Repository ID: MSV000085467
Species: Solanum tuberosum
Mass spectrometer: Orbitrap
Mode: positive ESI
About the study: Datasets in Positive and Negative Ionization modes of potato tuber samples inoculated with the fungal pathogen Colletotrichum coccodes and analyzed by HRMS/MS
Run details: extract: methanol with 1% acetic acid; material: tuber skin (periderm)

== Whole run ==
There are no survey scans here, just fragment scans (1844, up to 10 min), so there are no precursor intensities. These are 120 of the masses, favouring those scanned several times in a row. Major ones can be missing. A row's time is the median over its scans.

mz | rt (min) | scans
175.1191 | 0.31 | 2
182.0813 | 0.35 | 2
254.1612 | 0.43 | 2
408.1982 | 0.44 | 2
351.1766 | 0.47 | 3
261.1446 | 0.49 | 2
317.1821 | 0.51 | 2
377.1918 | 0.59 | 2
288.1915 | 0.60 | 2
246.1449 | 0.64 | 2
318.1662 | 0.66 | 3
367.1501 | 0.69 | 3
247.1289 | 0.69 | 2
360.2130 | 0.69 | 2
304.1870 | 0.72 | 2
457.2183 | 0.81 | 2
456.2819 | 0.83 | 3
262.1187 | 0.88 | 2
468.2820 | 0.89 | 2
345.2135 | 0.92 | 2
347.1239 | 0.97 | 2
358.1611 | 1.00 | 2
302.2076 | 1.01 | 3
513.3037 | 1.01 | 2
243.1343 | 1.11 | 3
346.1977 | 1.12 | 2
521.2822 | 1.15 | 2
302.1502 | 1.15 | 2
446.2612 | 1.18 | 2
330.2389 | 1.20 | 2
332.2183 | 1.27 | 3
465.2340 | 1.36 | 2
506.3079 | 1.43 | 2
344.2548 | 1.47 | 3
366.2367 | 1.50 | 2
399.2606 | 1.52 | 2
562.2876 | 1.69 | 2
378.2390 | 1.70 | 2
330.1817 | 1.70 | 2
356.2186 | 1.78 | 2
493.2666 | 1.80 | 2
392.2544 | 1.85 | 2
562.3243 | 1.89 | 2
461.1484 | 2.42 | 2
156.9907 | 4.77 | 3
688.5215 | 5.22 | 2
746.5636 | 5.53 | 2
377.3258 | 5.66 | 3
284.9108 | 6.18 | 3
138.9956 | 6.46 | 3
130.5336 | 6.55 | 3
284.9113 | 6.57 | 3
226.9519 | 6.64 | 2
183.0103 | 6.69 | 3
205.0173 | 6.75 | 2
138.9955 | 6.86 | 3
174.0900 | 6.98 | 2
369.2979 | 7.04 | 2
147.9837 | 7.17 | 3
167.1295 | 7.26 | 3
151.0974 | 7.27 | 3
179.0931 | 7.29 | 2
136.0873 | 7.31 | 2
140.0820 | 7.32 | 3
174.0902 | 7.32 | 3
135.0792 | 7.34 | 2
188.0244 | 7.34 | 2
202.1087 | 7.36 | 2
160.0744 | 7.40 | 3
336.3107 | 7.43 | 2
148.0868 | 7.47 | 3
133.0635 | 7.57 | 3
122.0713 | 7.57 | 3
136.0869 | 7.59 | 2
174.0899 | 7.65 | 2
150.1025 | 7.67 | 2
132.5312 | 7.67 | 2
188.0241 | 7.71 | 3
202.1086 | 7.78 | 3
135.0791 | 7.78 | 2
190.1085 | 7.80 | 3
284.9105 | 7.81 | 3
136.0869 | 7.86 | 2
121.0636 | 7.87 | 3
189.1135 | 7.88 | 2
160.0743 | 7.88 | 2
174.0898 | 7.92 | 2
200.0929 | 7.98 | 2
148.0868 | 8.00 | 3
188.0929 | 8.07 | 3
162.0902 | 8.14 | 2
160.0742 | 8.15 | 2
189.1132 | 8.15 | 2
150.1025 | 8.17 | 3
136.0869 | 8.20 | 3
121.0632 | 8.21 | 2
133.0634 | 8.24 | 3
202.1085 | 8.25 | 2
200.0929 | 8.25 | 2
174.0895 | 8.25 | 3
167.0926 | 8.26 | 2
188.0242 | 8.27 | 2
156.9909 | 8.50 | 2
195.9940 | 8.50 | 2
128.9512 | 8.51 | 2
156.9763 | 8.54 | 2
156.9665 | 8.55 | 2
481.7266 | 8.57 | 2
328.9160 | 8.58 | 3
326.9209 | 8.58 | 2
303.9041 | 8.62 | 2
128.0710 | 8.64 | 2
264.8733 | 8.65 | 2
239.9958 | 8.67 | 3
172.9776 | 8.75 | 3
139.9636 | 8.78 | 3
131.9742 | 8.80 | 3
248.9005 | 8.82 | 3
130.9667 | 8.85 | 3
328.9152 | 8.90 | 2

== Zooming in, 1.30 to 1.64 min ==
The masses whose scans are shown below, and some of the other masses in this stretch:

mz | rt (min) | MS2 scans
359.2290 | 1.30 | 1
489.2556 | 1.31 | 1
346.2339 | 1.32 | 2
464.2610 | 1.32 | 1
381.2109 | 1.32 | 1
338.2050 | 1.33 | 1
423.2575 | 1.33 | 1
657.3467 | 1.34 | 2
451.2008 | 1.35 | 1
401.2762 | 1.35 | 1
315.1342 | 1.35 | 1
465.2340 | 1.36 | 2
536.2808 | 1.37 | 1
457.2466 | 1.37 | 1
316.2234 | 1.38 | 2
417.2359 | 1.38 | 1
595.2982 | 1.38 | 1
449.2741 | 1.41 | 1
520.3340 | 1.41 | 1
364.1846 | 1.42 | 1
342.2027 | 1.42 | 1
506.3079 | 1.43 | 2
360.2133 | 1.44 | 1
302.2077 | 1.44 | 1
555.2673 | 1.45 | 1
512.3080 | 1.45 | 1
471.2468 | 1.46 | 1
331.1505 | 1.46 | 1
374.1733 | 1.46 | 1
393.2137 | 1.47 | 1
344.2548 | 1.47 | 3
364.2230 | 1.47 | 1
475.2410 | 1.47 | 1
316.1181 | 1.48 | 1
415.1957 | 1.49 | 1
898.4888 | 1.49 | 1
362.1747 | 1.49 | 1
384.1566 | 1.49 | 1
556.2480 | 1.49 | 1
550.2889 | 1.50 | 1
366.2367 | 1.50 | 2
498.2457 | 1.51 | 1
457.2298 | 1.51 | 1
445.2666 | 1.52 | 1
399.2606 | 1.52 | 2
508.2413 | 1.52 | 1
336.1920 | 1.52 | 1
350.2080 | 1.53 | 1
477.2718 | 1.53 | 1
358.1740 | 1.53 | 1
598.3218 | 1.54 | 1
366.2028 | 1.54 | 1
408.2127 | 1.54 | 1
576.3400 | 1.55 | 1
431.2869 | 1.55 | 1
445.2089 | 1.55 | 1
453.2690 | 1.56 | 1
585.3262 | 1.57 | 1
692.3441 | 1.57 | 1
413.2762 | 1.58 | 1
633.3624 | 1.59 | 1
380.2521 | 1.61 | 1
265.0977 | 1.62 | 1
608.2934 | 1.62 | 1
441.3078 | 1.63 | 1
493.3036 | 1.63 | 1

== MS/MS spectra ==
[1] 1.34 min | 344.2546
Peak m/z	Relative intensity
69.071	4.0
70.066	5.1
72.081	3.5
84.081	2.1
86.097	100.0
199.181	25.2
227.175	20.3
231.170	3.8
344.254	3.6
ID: Likely formula C17H33N3O4 ([M+H]+, ion C17H34N3O4+).
Annotated peaks:
70.066 C4H8N+
86.097 C5H12N+
199.181 C11H23N2O+
227.175 C12H23N2O2+
344.254 C17H34N3O4+ precursor
Chance of each structure for C17H33N3O4 [M+H]+:
0.18 Ile-Ile-Val, CCC(C)C(N)C(=O)NC(C(=O)NC(C(=O)O)C(C)C)C(C)CC
0.07 Leu-Ile-Val, CCC(C)C(NC(=O)C(N)CC(C)C)C(=O)NC(C(=O)O)C(C)C
0.07 Ile-Leu-Val, CCC(C)C(N)C(=O)NC(CC(C)C)C(=O)NC(C(=O)O)C(C)C
0.05 Leu-Leu-Val, CC(C)CC(N)C(=O)NC(CC(C)C)C(=O)NC(C(=O)O)C(C)C
0.63 none of these

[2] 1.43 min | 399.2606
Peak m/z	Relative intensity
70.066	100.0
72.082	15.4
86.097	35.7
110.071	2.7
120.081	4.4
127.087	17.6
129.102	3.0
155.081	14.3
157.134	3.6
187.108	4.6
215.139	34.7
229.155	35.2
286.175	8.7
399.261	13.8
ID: [M+H]+ of C19H34N4O5; a weak lead is CCC(C)C(NC(=O)C1CCCN1C(=O)C(NC(=O)C(C)N)C(C)C)C(=O)O or something close to it.
Annotated peaks:
70.066 C4H8N+
72.082 C4H10N+
86.097 C5H12N+
120.081 C8H10N+
127.087 C6H11N2O+
155.081 C7H11N2O2+
187.108 C8H15N2O3+
215.139 C10H19N2O3+
229.155 C11H21N2O3+
399.261 C19H35N4O5+ precursor
Chance of each structure for C19H34N4O5 [M+H]+:
0.12 CCC(C)C(NC(=O)C1CCCN1C(=O)C(NC(=O)C(C)N)C(C)C)C(=O)O
0.04 CCC(C)C(NC(=O)C1CCCN1C(=O)C(C)NC(=O)C(N)C(C)C)C(=O)O (in silico)
0.84 none of these

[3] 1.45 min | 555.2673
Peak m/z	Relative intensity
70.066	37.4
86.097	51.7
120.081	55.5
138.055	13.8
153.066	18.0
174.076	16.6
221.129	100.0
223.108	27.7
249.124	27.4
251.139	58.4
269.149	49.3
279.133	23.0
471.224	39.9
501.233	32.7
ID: Fragments with one fitting formula: 153.066 C7H9N2O2+, 138.055 C7H8NO2+, 120.081 C8H10N+, 86.097 C5H12N+, 70.066 C4H8N+. Commonly read as 120.081 (phenylalanine immonium), 86.097 (leucine or isoleucine immonium), 70.066 (proline immonium), though other structures fit. Candidate ion formulas, none certain: C25H39N4O10+, score 0.14; C28H40N2NaO8+, score 0.13. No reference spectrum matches.

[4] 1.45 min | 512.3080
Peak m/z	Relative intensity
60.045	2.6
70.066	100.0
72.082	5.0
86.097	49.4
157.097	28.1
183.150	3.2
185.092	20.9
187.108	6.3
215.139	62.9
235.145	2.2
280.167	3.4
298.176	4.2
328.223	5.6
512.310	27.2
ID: Likely formula C24H41N5O7 ([M+H]+, ion C24H42N5O7+). Likely class: Polypeptides.
Annotated peaks:
70.066 C4H8N+
72.082 C4H10N+
86.097 C5H12N+
157.097 C7H13N2O2+
185.092 C8H13N2O3+
187.108 C8H15N2O3+
215.139 C10H19N2O3+
298.176 C14H24N3O4+
328.223 C16H30N3O4+
512.310 C24H42N5O7+ precursor

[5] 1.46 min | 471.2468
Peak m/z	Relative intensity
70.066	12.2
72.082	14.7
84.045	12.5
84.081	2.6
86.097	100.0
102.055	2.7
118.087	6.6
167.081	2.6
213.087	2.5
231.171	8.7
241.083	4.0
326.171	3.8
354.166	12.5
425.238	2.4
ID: Fragments with one fitting formula: 118.087 C5H12NO2+, 86.097 C5H12N+, 84.045 C4H6NO+, 70.066 C4H8N+. Commonly read as 86.097 (leucine or isoleucine immonium), though other structures fit. Formula: undetermined. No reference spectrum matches.

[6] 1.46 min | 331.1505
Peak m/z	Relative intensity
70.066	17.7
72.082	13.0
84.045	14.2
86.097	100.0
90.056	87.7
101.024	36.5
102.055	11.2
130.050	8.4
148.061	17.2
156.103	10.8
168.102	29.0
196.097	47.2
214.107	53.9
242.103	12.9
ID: Likely formula C14H22N2O7 ([M+H]+, ion C14H23N2O7+). Likely class: Carboxylic acids and derivatives.
Annotated peaks:
70.066 C4H8N+
72.082 C4H10N+
84.045 C4H6NO+
86.097 C5H12N+
90.056 C3H8NO2+
101.024 C4H5O3+
102.055 C4H8NO2+
130.050 C5H8NO3+
148.061 C5H10NO4+
156.103 C8H14NO2+
168.102 C9H14NO2+
196.097 C10H14NO3+
214.107 C10H16NO4+
242.103 C11H16NO5+ (C3H7NO2 lost)

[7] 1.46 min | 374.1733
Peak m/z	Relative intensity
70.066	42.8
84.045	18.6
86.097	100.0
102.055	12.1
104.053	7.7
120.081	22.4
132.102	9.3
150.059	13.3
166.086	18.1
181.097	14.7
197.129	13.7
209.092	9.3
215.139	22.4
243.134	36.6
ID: Composition C16H28N3O5S+; not identified further.
Annotated peaks:
70.066 C4H8N+
84.045 C4H6NO+
86.097 C5H12N+
102.055 C4H8NO2+
104.053 C4H10NS+
120.081 C8H10N+
132.102 C6H14NO2+
150.059 C5H12NO2S+
166.086 C9H12NO2+
181.097 C9H13N2O2+
197.129 C10H17N2O2+
209.092 C10H13N2O3+
215.139 C10H19N2O3+
243.134 C11H19N2O4+

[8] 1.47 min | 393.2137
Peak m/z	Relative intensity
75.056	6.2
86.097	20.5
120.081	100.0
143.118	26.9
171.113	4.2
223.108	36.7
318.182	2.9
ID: Likely formula C19H28N4O5 ([M+H]+, ion C19H29N4O5+). Likely class: Polypeptides.
Annotated peaks:
75.056 C2H7N2O+
86.097 C5H12N+
120.081 C8H10N+
143.118 C7H15N2O+
171.113 C8H15N2O2+
223.108 C11H15N2O3+

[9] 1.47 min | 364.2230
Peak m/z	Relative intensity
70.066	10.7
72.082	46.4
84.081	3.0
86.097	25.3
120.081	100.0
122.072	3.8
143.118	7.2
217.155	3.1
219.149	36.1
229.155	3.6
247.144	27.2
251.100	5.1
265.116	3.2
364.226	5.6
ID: [M+H]+ of C19H29N3O4; a weak lead is Val-Phe-Val, CC(C)C(N)C(=O)NC(Cc1ccccc1)C(=O)NC(C(=O)O)C(C)C or something close to it. Likely class: Polypeptides.
Annotated peaks:
70.066 C4H8N+
72.082 C4H10N+
86.097 C5H12N+
120.081 C8H10N+
143.118 C7H15N2O+
219.149 C13H19N2O+
247.144 C14H19N2O2+
364.226 C19H30N3O4+ precursor

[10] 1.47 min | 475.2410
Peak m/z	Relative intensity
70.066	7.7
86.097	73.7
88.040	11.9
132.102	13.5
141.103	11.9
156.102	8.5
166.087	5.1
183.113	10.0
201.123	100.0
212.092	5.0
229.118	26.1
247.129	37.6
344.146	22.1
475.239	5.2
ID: Likely formula C20H34N4O9 ([M+H]+, ion C20H35N4O9+). Likely class: Polypeptides.
Annotated peaks:
70.066 C4H8N+
86.097 C5H12N+
88.040 C3H6NO2+
132.102 C6H14NO2+
141.103 C7H13N2O+
156.102 C8H14NO2+
166.087 C9H12NO2+
183.113 C9H15N2O2+
201.123 C9H17N2O3+
212.092 C10H14NO4+
229.118 C10H17N2O4+
247.129 C10H19N2O5+
344.146 C14H22N3O7+
475.239 C20H35N4O9+ precursor

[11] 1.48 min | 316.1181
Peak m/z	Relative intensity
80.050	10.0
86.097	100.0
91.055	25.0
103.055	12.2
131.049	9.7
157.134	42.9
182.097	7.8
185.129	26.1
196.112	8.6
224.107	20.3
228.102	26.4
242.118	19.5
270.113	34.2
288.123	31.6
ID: Best ion formula, uncertain: C17H18NO5+.
Annotated peaks:
80.050 C5H6N+
86.097 C5H12N+
91.055 C7H7+
103.055 C8H7+
131.049 C9H7O+
182.097 C13H12N+
196.112 C14H14N+
224.107 C15H14NO+ (C2H4O4 lost)
228.102 C14H14NO2+ (C3H4O3 lost)
242.118 C15H16NO2+ (C2H2O3 lost)
270.113 C16H16NO3+ (CH2O2 lost)
288.123 C16H18NO4+ (CO lost)

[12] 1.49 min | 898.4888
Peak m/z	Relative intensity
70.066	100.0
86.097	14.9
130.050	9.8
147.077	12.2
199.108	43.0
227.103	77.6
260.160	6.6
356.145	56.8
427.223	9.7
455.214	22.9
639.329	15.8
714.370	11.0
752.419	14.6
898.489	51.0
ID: Fragments with one fitting formula: 147.077 C5H11N2O3+, 130.050 C5H8NO3+, 86.097 C5H12N+. Formula: undetermined. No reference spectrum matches.

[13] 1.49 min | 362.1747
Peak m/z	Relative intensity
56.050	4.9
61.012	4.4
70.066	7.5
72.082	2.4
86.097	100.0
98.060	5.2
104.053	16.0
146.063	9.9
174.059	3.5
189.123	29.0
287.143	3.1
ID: Likely formula C15H27N3O5S ([M+H]+, ion C15H28N3O5S+). Likely class: Carboxylic acids and derivatives.
Annotated peaks:
56.050 C3H6N+
61.012 C2H5S+
70.066 C4H8N+
86.097 C5H12N+
98.060 C5H8NO+
104.053 C4H10NS+
146.063 C6H12NOS+
189.123 C8H17N2O3+
Chance of each structure for C15H27N3O5S [M+H]+:
0.18 CSCCC(NC(C)=O)C(=O)NC(CC(C)C)C(=O)NCC(=O)O (in silico)
0.82 none of these

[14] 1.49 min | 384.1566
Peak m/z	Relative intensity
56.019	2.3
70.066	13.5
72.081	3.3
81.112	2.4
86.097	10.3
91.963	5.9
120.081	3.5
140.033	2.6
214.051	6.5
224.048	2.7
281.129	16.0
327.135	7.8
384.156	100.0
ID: Appears at about the same time as scan 13, and together they fit one molecule, C15H27N3O5S, as [M+H]+ there and [M+Na]+ here. The ion is then C15H27N3NaO5S+.
Annotated peaks:
70.066 C4H8N+
72.081 C4H10N+
86.097 C5H12N+
120.081 C8H10N+
140.033 C4H7NNaO3+
214.051 C7H13NNaO3S+
281.129 C12H22N2NaO2S+
327.135 C13H24N2NaO4S+ (C2H3NO lost)
384.156 C15H27N3NaO5S+ precursor

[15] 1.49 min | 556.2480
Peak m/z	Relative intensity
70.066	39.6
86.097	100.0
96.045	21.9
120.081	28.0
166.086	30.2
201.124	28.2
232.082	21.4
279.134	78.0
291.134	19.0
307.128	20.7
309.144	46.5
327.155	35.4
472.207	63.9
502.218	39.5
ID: Mass differences fit 3 H2O to 502.218. Fragments with one fitting formula: 120.081 C8H10N+, 96.045 C5H6NO+, 86.097 C5H12N+. Commonly read as 120.081 (phenylalanine immonium), 86.097 (leucine or isoleucine immonium), though other structures fit. Candidate ion formulas, none certain: C29H38N3O6S+, score 0.35. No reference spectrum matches.

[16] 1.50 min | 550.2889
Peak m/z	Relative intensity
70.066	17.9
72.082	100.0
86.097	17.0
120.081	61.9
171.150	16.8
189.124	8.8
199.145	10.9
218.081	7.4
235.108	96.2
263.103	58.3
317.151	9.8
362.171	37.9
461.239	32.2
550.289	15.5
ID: Fragments with one fitting formula: 171.150 C9H19N2O+, 120.081 C8H10N+, 86.097 C5H12N+, 70.066 C4H8N+. Commonly read as 120.081 (phenylalanine immonium), 86.097 (leucine or isoleucine immonium), 70.066 (proline immonium), though other structures fit. Formula: undetermined. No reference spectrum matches.

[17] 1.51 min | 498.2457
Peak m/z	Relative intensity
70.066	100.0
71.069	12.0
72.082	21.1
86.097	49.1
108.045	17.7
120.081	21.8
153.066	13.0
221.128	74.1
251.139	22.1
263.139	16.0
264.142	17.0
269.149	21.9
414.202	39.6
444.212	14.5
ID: Fragments with one fitting formula: 153.066 C7H9N2O2+, 120.081 C8H10N+, 108.045 C6H6NO+, 86.097 C5H12N+. Commonly read as 120.081 (phenylalanine immonium), 86.097 (leucine or isoleucine immonium), though other structures fit. Formula: undetermined. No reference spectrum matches.

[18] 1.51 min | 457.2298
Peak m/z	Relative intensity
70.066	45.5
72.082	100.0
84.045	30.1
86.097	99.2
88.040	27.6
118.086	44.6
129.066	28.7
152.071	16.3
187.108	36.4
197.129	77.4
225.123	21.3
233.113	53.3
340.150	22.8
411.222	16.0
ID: Likely formula C20H32N4O8 ([M+H]+, ion C20H33N4O8+). Likely class: Polypeptides.
Annotated peaks:
70.066 C4H8N+
72.082 C4H10N+
84.045 C4H6NO+
86.097 C5H12N+
88.040 C3H6NO2+
118.086 C5H12NO2+
129.066 C5H9N2O2+
152.071 C8H10NO2+
187.108 C8H15N2O3+
197.129 C10H17N2O2+
225.123 C11H17N2O3+
233.113 C9H17N2O5+
340.150 C15H22N3O6+
Chance of each structure for C20H32N4O8 [M+H]+:
0.15 CCC(C)C(NC(=O)C1CCC(=O)N1)C(=O)NC(CC(=O)O)C(=O)NC(C(=O)O)C(C)C (in silico)
0.85 none of these

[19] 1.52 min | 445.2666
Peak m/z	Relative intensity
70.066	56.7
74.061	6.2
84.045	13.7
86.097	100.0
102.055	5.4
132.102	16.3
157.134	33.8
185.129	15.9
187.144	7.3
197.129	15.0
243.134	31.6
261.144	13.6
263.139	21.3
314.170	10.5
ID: Likely formula C20H36N4O7 ([M+H]+, ion C20H37N4O7+). Likely class: Polypeptides.
Annotated peaks:
70.066 C4H8N+
74.061 C3H8NO+
84.045 C4H6NO+
86.097 C5H12N+
102.055 C4H8NO2+
132.102 C6H14NO2+
157.134 C8H17N2O+
185.129 C9H17N2O2+
187.144 C9H19N2O2+
197.129 C10H17N2O2+
243.134 C11H19N2O4+
261.144 C11H21N2O5+

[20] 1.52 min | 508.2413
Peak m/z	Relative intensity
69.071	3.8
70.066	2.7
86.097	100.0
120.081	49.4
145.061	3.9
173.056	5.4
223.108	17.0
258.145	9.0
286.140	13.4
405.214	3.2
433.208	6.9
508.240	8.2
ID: Best ion formula, uncertain: C23H34N5O8+.
Annotated peaks:
86.097 C5H12N+
120.081 C8H10N+
173.056 C6H9N2O4+
223.108 C11H15N2O3+
258.145 C11H20N3O4+
286.140 C12H20N3O5+
433.208 C21H29N4O6+ (C2H5NO2 lost)
508.240 C23H34N5O8+ precursor

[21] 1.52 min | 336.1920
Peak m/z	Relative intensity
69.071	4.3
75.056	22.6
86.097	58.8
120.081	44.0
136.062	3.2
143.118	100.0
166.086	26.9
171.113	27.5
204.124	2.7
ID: Composition C17H26N3O4+; not identified further.
Annotated peaks:
69.071 C5H9+
75.056 C2H7N2O+
86.097 C5H12N+
120.081 C8H10N+
143.118 C7H15N2O+
166.086 C9H12NO2+
171.113 C8H15N2O2+

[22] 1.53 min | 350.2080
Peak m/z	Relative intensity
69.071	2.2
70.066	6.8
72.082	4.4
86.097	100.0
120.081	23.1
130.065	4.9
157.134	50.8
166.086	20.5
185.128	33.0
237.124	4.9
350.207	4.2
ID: Likely Ile-Ala-Phe, CCC(C)C(N)C(=O)NC(C)C(=O)NC(Cc1ccccc1)C(=O)O or a close isomer (C18H27N3O4, [M+H]+). Likely class: Polypeptides.
Annotated peaks:
70.066 C4H8N+
72.082 C4H10N+
86.097 C5H12N+
120.081 C8H10N+
130.065 C9H8N+
157.134 C8H17N2O+
166.086 C9H12NO2+
185.128 C9H17N2O2+
237.124 C12H17N2O3+
350.207 C18H28N3O4+ precursor

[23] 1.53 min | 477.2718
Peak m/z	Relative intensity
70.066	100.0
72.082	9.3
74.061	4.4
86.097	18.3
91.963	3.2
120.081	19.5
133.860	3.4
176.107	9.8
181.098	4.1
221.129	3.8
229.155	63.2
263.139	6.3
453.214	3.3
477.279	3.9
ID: Likely formula C24H36N4O6 ([M+H]+, ion C24H37N4O6+).
Annotated peaks:
70.066 C4H8N+
72.082 C4H10N+
74.061 C3H8NO+
86.097 C5H12N+
120.081 C8H10N+
176.107 C11H14NO+
181.098 C9H13N2O2+
229.155 C11H21N2O3+
263.139 C14H19N2O3+

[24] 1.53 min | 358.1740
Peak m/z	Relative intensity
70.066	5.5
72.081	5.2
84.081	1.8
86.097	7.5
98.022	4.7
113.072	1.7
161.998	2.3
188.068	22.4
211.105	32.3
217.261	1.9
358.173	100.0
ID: [M+Na]+ of C17H25N3O4; a weak lead is Gly-Leu-Phe, CC(C)CC(NC(=O)CN)C(=O)NC(Cc1ccccc1)C(=O)O or something close to it. Another ion of the same compound would help confirm this.
Annotated peaks:
70.066 C4H8N+
72.081 C4H10N+
84.081 C5H10N+
86.097 C5H12N+
98.022 C2H5NNaO2+
188.068 C9H11NNaO2+
211.105 C8H16N2NaO3+
358.173 C17H25N3NaO4+ precursor

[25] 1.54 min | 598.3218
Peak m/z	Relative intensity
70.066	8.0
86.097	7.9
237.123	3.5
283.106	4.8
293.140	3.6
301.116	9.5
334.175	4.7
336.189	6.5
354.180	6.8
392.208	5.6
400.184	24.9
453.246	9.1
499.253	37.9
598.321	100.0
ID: Best ion formula, uncertain: C29H45N5NaO7+.
Annotated peaks:
70.066 C4H8N+
86.097 C5H12N+
283.106 C14H16N2NaO3+
293.140 C17H17N4O+
301.116 C14H18N2NaO4+
354.180 C18H25N3NaO3+
453.246 C23H34N4NaO4+
499.253 C24H36N4NaO6+ (C5H9NO lost)
598.321 C29H45N5NaO7+ precursor

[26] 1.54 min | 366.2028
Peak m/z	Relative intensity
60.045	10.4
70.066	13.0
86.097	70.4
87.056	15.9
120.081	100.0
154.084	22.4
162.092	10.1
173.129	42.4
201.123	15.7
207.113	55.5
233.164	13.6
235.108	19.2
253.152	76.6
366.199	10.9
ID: [M+H]+ of C18H27N3O5; a weak lead is Leu-Ser-Phe, CC(C)CC(N)C(=O)NC(CO)C(=O)NC(Cc1ccccc1)C(=O)O or something close to it. Likely class: Polypeptides.
Annotated peaks:
60.045 C2H6NO+
70.066 C4H8N+
86.097 C5H12N+
87.056 C3H7N2O+
120.081 C8H10N+
162.092 C10H12NO+
173.129 C8H17N2O2+
201.123 C9H17N2O3+
207.113 C11H15N2O2+
233.164 C14H21N2O+
235.108 C12H15N2O3+
366.199 C18H28N3O5+ precursor

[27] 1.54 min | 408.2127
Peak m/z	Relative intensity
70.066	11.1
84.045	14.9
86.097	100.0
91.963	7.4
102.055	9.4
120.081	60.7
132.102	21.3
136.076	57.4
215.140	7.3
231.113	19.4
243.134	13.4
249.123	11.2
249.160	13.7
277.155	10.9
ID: Likely formula C20H29N3O6 ([M+H]+, ion C20H30N3O6+). Likely class: Polypeptides.
Annotated peaks:
70.066 C4H8N+
84.045 C4H6NO+
86.097 C5H12N+
102.055 C4H8NO2+
120.081 C8H10N+
132.102 C6H14NO2+
136.076 C8H10NO+
215.140 C10H19N2O3+
231.113 C13H15N2O2+
243.134 C11H19N2O4+
249.123 C13H17N2O3+
249.160 C14H21N2O2+
277.155 C15H21N2O3+
Chance of each structure for C20H29N3O6 [M+H]+:
0.08 Glu-Leu-Phe, CC(C)CC(NC(=O)C(N)CCC(=O)O)C(=O)NC(Cc1ccccc1)C(=O)O
0.03 Glu-Ile-Phe, CCC(C)C(NC(=O)C(N)CCC(=O)O)C(=O)NC(Cc1ccccc1)C(=O)O
0.89 none of these

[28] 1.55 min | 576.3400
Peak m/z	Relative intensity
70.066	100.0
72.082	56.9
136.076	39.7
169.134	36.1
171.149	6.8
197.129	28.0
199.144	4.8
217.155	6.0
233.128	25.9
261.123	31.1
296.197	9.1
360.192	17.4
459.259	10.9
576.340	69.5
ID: Likely formula C29H45N5O7 ([M+H]+, ion C29H46N5O7+). Likely class: Polypeptides.
Annotated peaks:
70.066 C4H8N+
72.082 C4H10N+
136.076 C8H10NO+
169.134 C9H17N2O+
171.149 C9H19N2O+
197.129 C10H17N2O2+
199.144 C10H19N2O2+
217.155 C10H21N2O3+
233.128 C13H17N2O2+
261.123 C14H17N2O3+
296.197 C15H26N3O3+
360.192 C19H26N3O4+
459.259 C24H35N4O5+
576.340 C29H46N5O7+ precursor
Chance of each structure for C29H45N5O7 [M+H]+:
0.22 CC(C)C(NC(=O)C(NC(=O)C(NC(=O)C1CCCN1C(=O)C(N)Cc1ccc(O)cc1)C(C)C)C(C)C)C(=O)O (in silico)
0.78 none of these

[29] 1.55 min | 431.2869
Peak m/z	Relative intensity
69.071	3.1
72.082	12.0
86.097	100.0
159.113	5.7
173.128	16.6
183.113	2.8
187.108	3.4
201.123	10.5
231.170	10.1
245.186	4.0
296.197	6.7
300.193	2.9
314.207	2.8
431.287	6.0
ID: Likely formula C20H38N4O6 ([M+H]+, ion C20H39N4O6+).
Annotated peaks:
72.082 C4H10N+
86.097 C5H12N+
159.113 C7H15N2O2+
173.128 C8H17N2O2+
201.123 C9H17N2O3+
231.170 C11H23N2O3+
296.197 C15H26N3O3+
431.287 C20H39N4O6+ precursor

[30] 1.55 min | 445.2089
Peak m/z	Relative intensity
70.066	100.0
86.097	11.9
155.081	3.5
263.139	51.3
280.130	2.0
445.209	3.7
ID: Likely formula C22H28N4O6 ([M+H]+, ion C22H29N4O6+). Likely class: Polypeptides.
Annotated peaks:
70.066 C4H8N+
86.097 C5H12N+
263.139 C14H19N2O3+
445.209 C22H29N4O6+ precursor
Chance of each structure:
0.12 CC(NC(=O)C1CCC(=O)N1)C(=O)N1CCCC1C(=O)NC(Cc1ccccc1)C(=O)O as [M+H]+ (in silico)
0.03 CC(NC(=O)C(N)CCC(=O)O)C(=O)N1CCCC1C(=O)NC(Cc1ccccc1)C(=O)O as [M+H-H2O]+ (in silico)
0.85 none of these

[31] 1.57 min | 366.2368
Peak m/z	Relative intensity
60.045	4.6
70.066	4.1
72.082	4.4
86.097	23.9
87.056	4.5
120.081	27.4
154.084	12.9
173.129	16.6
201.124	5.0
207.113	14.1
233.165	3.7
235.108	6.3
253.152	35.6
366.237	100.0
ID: This mass peaks at the same time as that of scan 1, and the two masses fit one molecule, C17H33N3O4, as [M+H]+ there and [M+Na]+ here. That would make the ion C17H33N3NaO4+.
Annotated peaks:
60.045 C2H6NO+
70.066 C4H8N+
72.082 C4H10N+
86.097 C5H12N+
87.056 C3H7N2O+
120.081 C8H10N+
154.084 C6H13NNaO2+
173.129 C8H17N2O2+
201.124 C9H17N2O3+
233.165 C14H21N2O+
253.152 C11H22N2NaO3+
366.237 C17H33N3NaO4+ precursor

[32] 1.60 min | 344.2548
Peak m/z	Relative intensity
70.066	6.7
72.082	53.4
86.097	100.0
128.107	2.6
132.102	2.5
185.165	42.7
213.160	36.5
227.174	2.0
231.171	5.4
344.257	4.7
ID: Likely formula C17H33N3O4 ([M+H]+, ion C17H34N3O4+). Likely class: Polypeptides.
Annotated peaks:
70.066 C4H8N+
72.082 C4H10N+
86.097 C5H12N+
185.165 C10H21N2O+
213.160 C11H21N2O2+
231.171 C11H23N2O3+
344.257 C17H34N3O4+ precursor
Chance of each structure for C17H33N3O4 [M+H]+:
0.06 Val-Ile-Ile, CCC(C)C(NC(=O)C(NC(=O)C(N)C(C)C)C(C)CC)C(=O)O
0.04 Val-Ile-Leu, CCC(C)C(NC(=O)C(N)C(C)C)C(=O)NC(CC(C)C)C(=O)O
0.03 Val-Leu-Ile, CCC(C)C(NC(=O)C(CC(C)C)NC(=O)C(N)C(C)C)C(=O)O
0.87 none of these

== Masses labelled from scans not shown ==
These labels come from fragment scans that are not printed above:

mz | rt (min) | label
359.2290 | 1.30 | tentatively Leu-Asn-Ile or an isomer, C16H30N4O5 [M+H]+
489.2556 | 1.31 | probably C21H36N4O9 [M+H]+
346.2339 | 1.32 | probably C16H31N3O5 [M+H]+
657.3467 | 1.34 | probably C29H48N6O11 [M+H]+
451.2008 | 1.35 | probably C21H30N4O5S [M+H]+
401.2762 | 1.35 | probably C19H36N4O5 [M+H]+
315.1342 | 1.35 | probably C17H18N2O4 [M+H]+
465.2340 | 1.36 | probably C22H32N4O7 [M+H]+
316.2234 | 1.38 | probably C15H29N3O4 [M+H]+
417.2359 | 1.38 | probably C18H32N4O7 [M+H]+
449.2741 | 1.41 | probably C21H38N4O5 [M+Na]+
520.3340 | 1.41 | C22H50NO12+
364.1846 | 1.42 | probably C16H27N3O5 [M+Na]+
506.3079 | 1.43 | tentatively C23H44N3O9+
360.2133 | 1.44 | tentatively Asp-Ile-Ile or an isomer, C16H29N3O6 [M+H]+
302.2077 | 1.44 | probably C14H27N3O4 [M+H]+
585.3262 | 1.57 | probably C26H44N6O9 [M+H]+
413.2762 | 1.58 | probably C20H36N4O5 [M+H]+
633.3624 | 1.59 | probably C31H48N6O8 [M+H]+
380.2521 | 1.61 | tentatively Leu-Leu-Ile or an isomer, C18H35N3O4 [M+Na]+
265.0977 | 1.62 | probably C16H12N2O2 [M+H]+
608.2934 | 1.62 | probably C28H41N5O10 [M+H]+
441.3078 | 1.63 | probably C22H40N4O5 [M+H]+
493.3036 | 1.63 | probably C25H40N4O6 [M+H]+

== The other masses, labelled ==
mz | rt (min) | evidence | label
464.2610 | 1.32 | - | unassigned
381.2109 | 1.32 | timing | probably [M+Na]+ of the molecule that gives 359.2290 (tentatively Leu-Asn-Ile or an isomer)
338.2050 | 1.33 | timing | probably [M+Na]+ of the molecule that gives 316.2234 (C15H29N3O4)
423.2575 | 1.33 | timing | probably [M+Na]+ of the molecule that gives 401.2762 (C19H36N4O5)
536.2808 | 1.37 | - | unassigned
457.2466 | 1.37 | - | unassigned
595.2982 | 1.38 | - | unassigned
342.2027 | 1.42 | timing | probably [M+H]+ of the molecule that gives 364.1846 (C16H27N3O5)
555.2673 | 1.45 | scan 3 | unassigned
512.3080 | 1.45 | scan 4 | probably C24H41N5O7 [M+H]+
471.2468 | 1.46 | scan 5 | unassigned
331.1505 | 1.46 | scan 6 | probably C14H22N2O7 [M+H]+
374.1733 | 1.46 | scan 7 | C16H28N3O5S+
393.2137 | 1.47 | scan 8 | probably C19H28N4O5 [M+H]+
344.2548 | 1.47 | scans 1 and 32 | probably C17H33N3O4 [M+H]+
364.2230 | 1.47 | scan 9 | tentatively Val-Phe-Val or an isomer, C19H29N3O4 [M+H]+
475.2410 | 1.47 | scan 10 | probably C20H34N4O9 [M+H]+
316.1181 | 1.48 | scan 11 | tentatively C17H18NO5+
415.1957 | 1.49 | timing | probably [M+Na]+ of the molecule that gives 393.2137 (C19H28N4O5)
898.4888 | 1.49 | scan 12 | unassigned
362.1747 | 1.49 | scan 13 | probably C15H27N3O5S [M+H]+
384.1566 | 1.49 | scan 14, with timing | probably [M+Na]+ of the molecule that gives 362.1747 (C15H27N3O5S)
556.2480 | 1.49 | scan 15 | unassigned
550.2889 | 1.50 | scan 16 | unassigned
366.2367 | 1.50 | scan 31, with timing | probably [M+Na]+ of the molecule that gives 344.2548 (C17H33N3O4)
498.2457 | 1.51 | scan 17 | unassigned
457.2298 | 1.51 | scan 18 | probably C20H32N4O8 [M+H]+
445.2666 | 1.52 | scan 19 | probably C20H36N4O7 [M+H]+
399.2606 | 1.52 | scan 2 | tentatively CCC(C)C(NC(=O)C1CCCN1C(=O)C(NC(=O)C(C)N)C(C)C)C(=O)O or an isomer, C19H34N4O5 [M+H]+
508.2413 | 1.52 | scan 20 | tentatively C23H34N5O8+
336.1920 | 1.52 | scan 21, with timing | probably [M+H]+ of the molecule that gives 358.1740 (tentatively Gly-Leu-Phe or an isomer)
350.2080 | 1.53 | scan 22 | likely Ile-Ala-Phe or an isomer, C18H27N3O4 [M+H]+
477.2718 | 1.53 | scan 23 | probably C24H36N4O6 [M+H]+
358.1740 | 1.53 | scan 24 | tentatively Gly-Leu-Phe or an isomer, C17H25N3O4 [M+Na]+
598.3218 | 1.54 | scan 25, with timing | probably [M+Na]+ of the molecule that gives 576.3400 (C29H45N5O7)
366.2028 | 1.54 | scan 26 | tentatively Leu-Ser-Phe or an isomer, C18H27N3O5 [M+H]+
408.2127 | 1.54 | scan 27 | probably C20H29N3O6 [M+H]+
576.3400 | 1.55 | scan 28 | probably C29H45N5O7 [M+H]+
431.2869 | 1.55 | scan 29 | probably C20H38N4O6 [M+H]+
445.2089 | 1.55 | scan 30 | probably C22H28N4O6 [M+H]+
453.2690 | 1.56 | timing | probably [M+Na]+ of the molecule that gives 431.2869 (C20H38N4O6)
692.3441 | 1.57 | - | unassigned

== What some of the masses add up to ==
- At 1.30 min, 2 masses probably come from one molecule, tentatively Leu-Asn-Ile or an isomer (C16H30N4O5): 359.2290 [M+H]+ and 381.2109 [M+Na]+.
- At 1.35 min, 2 masses probably come from one molecule, C19H36N4O5: 401.2762 [M+H]+ and 423.2575 [M+Na]+.
- At 1.38 min, 2 masses probably come from one molecule, C15H29N3O4: 316.2234 [M+H]+ and 338.2050 [M+Na]+.
- At 1.42 min, 2 masses probably come from one molecule, C16H27N3O5: 364.1846 [M+Na]+ and 342.2027 [M+H]+.
- At 1.47 min, 2 masses probably come from one molecule, C19H28N4O5: 393.2137 [M+H]+ and 415.1957 [M+Na]+.
- At 1.47 min, 2 masses probably come from one molecule, C17H33N3O4: 344.2548 [M+H]+ and 366.2367 [M+Na]+.
- At 1.49 min, 2 masses probably come from one molecule, C15H27N3O5S: 362.1747 [M+H]+ and 384.1566 [M+Na]+.
- At 1.53 min, 2 masses probably come from one molecule, tentatively Gly-Leu-Phe or an isomer (C17H25N3O4): 358.1740 [M+Na]+ and 336.1920 [M+H]+.
- At 1.55 min, 2 masses probably come from one molecule, C29H45N5O7: 576.3400 [M+H]+ and 598.3218 [M+Na]+.
- At 1.55 min, 2 masses probably come from one molecule, C20H38N4O6: 431.2869 [M+H]+ and 453.2690 [M+Na]+.